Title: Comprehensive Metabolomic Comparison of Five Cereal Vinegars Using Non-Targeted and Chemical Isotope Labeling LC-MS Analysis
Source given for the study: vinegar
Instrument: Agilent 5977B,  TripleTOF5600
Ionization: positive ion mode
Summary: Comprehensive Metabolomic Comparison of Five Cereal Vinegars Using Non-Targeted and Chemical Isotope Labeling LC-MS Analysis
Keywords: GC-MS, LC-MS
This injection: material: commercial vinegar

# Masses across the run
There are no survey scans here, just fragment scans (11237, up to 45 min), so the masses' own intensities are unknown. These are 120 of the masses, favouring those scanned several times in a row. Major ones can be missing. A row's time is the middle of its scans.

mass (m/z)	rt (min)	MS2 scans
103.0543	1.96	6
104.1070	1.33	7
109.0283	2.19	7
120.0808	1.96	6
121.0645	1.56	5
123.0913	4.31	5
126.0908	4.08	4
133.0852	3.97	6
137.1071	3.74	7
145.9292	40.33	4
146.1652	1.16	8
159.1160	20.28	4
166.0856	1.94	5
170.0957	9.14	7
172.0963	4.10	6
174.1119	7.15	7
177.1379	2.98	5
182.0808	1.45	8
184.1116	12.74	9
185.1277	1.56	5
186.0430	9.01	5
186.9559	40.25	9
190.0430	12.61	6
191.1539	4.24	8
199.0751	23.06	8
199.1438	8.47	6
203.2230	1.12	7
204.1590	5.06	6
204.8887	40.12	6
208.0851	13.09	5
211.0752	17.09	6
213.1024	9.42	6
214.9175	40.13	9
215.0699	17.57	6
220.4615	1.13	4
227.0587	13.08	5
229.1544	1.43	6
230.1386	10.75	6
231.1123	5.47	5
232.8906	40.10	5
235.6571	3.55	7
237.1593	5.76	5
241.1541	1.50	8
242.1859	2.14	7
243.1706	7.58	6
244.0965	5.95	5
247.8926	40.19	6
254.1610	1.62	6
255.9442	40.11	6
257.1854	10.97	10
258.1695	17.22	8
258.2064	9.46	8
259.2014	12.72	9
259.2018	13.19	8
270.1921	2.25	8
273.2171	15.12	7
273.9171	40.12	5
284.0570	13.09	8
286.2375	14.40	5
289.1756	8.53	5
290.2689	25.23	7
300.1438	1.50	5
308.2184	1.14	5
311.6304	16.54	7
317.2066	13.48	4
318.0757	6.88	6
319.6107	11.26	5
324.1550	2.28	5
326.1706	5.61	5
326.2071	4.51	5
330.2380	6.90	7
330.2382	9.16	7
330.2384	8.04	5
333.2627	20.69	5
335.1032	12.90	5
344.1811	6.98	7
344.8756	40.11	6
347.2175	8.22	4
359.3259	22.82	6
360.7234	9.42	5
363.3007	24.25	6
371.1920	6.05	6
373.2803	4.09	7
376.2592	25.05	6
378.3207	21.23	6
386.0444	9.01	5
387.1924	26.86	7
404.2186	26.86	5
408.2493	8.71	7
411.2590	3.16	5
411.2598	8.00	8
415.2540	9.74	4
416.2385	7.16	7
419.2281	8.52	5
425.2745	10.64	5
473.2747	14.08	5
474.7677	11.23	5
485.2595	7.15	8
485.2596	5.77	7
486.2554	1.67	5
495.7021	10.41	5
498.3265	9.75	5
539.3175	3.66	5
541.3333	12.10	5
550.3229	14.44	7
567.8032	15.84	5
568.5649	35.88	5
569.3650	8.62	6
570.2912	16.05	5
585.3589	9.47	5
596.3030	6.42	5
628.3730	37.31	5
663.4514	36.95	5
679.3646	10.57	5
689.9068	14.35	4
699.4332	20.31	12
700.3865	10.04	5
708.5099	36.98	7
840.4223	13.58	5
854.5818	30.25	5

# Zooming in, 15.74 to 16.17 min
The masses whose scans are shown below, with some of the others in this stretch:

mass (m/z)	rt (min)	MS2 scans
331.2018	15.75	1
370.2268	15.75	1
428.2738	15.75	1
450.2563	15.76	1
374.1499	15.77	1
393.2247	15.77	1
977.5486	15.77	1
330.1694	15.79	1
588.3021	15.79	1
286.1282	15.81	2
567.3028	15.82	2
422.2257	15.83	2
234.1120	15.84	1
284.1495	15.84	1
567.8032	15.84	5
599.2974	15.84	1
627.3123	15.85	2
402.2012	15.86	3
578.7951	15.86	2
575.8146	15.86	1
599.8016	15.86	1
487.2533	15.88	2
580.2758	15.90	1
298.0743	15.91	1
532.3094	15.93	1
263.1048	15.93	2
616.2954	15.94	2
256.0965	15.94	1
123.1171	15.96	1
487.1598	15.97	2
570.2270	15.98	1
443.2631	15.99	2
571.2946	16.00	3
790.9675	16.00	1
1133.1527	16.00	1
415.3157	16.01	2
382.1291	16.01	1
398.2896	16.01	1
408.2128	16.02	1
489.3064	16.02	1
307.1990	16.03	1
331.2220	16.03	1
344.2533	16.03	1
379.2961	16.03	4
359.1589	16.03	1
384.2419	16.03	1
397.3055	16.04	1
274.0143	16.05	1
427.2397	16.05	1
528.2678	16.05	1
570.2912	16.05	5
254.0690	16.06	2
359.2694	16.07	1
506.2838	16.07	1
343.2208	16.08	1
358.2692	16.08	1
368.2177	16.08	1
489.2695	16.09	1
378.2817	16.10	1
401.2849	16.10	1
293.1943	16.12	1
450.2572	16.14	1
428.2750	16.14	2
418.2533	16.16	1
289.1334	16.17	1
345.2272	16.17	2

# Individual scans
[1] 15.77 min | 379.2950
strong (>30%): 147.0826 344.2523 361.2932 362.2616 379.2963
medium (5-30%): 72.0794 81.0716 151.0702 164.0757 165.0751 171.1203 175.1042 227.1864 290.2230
Tentative composition C22H39N2O3+. This ion alone may not settle the call.

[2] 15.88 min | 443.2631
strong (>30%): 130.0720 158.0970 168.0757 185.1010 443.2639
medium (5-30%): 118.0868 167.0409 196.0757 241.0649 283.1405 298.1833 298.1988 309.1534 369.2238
Small ions: 158.0970 C11H12N+, 118.0868 C5H12NO2+.

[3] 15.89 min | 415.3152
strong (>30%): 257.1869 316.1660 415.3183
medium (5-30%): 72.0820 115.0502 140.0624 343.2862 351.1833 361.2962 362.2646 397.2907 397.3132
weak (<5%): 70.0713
Small ions: 115.0502 C4H7N2O2+, 72.0820 C4H10N+.

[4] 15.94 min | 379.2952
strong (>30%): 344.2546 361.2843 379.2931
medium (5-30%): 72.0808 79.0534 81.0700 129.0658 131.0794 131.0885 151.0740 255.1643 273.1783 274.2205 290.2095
Small ions: 129.0658 C5H9N2O2+, 81.0700 C6H9+, 72.0808 C4H10N+.

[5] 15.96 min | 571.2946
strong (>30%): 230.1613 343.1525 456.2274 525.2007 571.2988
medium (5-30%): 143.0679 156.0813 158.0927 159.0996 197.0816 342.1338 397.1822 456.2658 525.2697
C29H40N5O7+; most likely C29H39N5O7 as [M+H]+. No structure assigned. The selected precursor is its M+1 isotope peak. Confidence 0.87.

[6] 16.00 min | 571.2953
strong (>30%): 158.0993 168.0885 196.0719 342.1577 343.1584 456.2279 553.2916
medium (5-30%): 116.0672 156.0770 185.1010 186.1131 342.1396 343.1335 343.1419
C29H40N5O7+; most likely C29H39N5O7 as [M+H]+. No structure assigned. The selected precursor is its M+1 isotope peak. Confidence 0.86.

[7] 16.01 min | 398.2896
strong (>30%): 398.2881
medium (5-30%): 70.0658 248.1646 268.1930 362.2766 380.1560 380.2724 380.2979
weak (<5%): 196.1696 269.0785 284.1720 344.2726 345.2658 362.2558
Small ions: 70.0658 C4H8N+.

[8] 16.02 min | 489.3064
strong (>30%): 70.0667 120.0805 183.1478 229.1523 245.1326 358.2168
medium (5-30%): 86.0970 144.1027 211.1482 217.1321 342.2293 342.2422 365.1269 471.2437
Small ions: 144.1027 C7H14NO2+, 120.0805 C8H10N+, 86.0970 C5H12N+.

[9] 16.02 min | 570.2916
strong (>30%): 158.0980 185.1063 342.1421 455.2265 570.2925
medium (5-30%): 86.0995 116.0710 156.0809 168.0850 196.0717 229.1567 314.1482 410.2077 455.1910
C29H40N5O7+; most likely C29H39N5O7 as [M+H]+. No structure assigned. Confidence 0.95.
Peaks: 116.0710 C5H10NO2+; 156.0809 C11H10N+; 196.0717 C8H10N3O3+; 229.1567 C11H21N2O3+; 342.1421 C13H20N5O6+; 410.2077 C23H28N3O4+; 455.1910 C23H27N4O6+; 570.2925 C29H40N5O7+ precursor

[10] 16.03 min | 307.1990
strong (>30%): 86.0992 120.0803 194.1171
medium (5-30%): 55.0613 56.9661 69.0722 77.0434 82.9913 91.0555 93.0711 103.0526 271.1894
Small ions: 120.0803 C8H10N+, 93.0711 C7H9+, 91.0555 C7H7+.

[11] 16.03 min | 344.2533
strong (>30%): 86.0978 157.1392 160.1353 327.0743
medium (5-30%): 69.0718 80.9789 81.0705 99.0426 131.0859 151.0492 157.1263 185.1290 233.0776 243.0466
Tentative composition C17H34N3O4+. Much of the strong signal is not assigned to this ion.

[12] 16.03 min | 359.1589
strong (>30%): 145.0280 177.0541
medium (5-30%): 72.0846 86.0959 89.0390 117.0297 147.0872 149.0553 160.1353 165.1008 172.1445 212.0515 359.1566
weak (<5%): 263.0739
C19H23N2O5+; most likely C19H22N2O5 as [M+H]+. No structure assigned. Confidence 0.81.
Peaks: 86.0959 C5H12N+; 89.0390 C7H5+; 117.0297 C3H5N2O3+; 145.0280 C9H5O2+; 149.0553 C4H9N2O4+; 177.0541 C10H9O3+; 359.1566 C19H23N2O5+ precursor

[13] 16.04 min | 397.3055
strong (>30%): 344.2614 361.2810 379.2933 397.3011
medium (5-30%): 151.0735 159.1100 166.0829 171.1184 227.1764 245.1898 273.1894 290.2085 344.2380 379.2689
No confident match or formula.

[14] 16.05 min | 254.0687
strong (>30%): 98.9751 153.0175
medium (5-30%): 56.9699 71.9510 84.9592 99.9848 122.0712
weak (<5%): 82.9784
Tentative formulas, best first: C8H16NO6S+, score 0.21.

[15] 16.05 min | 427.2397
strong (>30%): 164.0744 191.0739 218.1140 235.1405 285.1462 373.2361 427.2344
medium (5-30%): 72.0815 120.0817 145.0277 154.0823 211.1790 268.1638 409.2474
Small ions: 120.0817 C8H10N+, 72.0815 C4H10N+.

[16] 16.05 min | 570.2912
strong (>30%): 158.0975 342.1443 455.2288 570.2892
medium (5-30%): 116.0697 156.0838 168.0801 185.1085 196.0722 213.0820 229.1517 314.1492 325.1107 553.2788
C29H40N5O7+; most likely C29H39N5O7 as [M+H]+. No structure assigned. Confidence 0.95.
Peaks: 158.0975 C11H12N+; 168.0801 C12H10N+; 185.1085 C12H13N2+; 196.0722 C8H10N3O3+; 213.0820 C4H13N4O6+; 314.1492 C17H20N3O3+; 342.1443 C18H20N3O4+; 455.2288 C24H31N4O5+; 570.2892 C29H40N5O7+ precursor

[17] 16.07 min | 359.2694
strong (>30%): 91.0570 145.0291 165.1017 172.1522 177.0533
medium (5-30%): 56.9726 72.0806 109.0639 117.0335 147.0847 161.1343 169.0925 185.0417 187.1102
Small ions: 72.0806 C4H10N+.

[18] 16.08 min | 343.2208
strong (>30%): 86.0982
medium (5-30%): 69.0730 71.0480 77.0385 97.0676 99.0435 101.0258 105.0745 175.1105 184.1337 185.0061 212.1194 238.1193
Tentative composition C17H31N2O5+. This ion alone may not settle the call. Much of the strong signal is not assigned to this ion.

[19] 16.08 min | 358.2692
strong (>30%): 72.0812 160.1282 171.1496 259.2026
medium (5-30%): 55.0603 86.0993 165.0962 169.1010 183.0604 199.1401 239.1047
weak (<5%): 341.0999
Small ions: 72.0812 C4H10N+.

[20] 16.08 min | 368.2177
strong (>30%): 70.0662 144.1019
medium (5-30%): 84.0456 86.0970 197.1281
C18H30N3O5+; most likely C18H29N3O5 as [M+H]+. No structure assigned. Confidence 0.91.
Peaks: 70.0662 C4H8N+; 84.0456 C4H6NO+; 86.0970 C5H12N+; 144.1019 C7H14NO2+; 197.1281 C10H17N2O2+
Possible structures for C18H29N3O5 [M+H]+ (probability): CCOC(=O)C1CCCN1C(=O)C(NC(=O)C1CCC(=O)N1)C(C)CC (in silico) 10%; not listed 90%

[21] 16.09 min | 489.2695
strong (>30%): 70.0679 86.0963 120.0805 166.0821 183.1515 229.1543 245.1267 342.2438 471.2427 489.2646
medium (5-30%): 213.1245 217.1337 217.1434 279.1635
Small ions: 120.0805 C8H10N+, 86.0963 C5H12N+.

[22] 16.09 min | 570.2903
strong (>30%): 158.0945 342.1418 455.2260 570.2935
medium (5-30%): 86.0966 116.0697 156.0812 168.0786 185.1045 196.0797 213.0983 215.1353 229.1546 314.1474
C29H40N5O7+; most likely C29H39N5O7 as [M+H]+. No structure assigned. Confidence 0.97.
Peaks: 86.0966 C5H12N+; 156.0812 C11H10N+; 168.0786 C9H12O3+•; 185.1045 C7H13N4O2+; 229.1546 C11H21N2O3+; 314.1474 C12H20N5O5+; 342.1418 C13H20N5O6+; 570.2935 C29H40N5O7+ precursor

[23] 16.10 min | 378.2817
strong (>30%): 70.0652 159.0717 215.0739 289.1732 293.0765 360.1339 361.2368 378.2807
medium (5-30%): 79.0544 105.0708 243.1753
Small ions: 105.0708 C8H9+, 79.0544 C6H7+, 70.0652 C4H8N+.

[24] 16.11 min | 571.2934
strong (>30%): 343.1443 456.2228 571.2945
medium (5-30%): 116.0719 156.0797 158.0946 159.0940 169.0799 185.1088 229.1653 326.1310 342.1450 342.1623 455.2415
C29H40N5O7+; most likely C29H39N5O7 as [M+H]+. No structure assigned. The selected precursor is its M+1 isotope peak. Confidence 0.85.

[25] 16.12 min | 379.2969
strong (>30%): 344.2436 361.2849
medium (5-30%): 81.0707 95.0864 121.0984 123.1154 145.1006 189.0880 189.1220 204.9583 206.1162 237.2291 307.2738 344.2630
Neutral losses: H2O + NH3 to 344.2630. Small ions: 95.0864 C7H11+, 81.0707 C6H9+.

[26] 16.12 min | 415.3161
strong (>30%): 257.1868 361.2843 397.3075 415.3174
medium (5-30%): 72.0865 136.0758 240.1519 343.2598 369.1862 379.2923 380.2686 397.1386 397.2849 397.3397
Tentative composition C22H43N2O5+. This ion alone may not settle the call. Confidence 0.64.
Peaks: 136.0758 C8H10NO+; 257.1868 C13H25N2O3+; 343.2598 C18H35N2O4+ (C4H8O lost); 361.2843 C22H37N2O2+ (3 H2O lost); 397.2849 C22H39NO5+•; 397.3075 C22H41N2O4+ (H2O lost); 415.3174 C22H43N2O5+ precursor

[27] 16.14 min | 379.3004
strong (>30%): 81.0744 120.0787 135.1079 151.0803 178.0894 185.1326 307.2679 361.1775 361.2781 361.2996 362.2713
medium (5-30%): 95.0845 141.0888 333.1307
No confident match or formula.

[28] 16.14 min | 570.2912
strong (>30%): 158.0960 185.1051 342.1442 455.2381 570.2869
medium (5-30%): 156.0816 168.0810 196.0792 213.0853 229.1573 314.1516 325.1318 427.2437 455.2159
Small ions: 156.0816 C11H10N+.

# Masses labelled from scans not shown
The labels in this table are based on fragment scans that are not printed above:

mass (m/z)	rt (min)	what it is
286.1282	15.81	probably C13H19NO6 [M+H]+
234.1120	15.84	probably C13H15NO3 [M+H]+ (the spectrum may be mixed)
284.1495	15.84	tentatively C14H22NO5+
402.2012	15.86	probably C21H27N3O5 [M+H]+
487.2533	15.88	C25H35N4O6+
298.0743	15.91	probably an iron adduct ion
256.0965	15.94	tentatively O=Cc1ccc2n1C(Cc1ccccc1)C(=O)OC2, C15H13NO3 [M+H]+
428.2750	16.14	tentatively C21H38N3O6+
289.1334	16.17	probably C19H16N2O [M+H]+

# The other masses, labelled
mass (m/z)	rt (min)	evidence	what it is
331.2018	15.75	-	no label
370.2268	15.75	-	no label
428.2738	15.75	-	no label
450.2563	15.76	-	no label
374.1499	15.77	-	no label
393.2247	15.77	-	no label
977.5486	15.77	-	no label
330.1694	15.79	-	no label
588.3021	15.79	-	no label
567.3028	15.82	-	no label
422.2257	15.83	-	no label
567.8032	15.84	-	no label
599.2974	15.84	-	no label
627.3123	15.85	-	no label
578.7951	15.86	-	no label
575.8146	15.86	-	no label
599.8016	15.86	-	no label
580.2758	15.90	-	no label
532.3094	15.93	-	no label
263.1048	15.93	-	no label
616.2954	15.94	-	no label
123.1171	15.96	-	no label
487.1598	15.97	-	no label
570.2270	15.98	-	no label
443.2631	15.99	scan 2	no label
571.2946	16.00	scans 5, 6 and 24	perhaps an isotope peak of C29H40N5O7+
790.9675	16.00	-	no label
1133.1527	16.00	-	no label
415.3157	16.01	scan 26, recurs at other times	tentatively C22H43N2O5+ (perhaps background, or a peak's tail)
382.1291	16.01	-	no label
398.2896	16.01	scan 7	no label
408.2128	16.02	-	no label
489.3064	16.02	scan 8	no label
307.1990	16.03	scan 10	no label
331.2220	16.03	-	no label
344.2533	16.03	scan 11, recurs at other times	tentatively C17H34N3O4+ (the spectrum may be mixed) (perhaps background, or a peak's tail)
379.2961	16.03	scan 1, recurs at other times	tentatively C22H39N2O3+ (perhaps background, or a peak's tail)
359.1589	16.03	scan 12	probably C19H22N2O5 [M+H]+
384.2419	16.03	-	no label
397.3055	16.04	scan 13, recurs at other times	no label (perhaps background, or a peak's tail)
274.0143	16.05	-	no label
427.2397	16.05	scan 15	no label
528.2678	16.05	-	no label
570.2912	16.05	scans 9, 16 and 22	probably C29H39N5O7 [M+H]+
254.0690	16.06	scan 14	no label
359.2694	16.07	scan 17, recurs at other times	no label (perhaps background, or a peak's tail)
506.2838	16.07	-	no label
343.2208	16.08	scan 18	tentatively C17H31N2O5+ (the spectrum may be mixed)
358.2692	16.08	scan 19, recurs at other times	no label (perhaps background, or a peak's tail)
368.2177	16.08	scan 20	probably C18H29N3O5 [M+H]+
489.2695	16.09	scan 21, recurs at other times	no label (perhaps background, or a peak's tail)
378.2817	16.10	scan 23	no label
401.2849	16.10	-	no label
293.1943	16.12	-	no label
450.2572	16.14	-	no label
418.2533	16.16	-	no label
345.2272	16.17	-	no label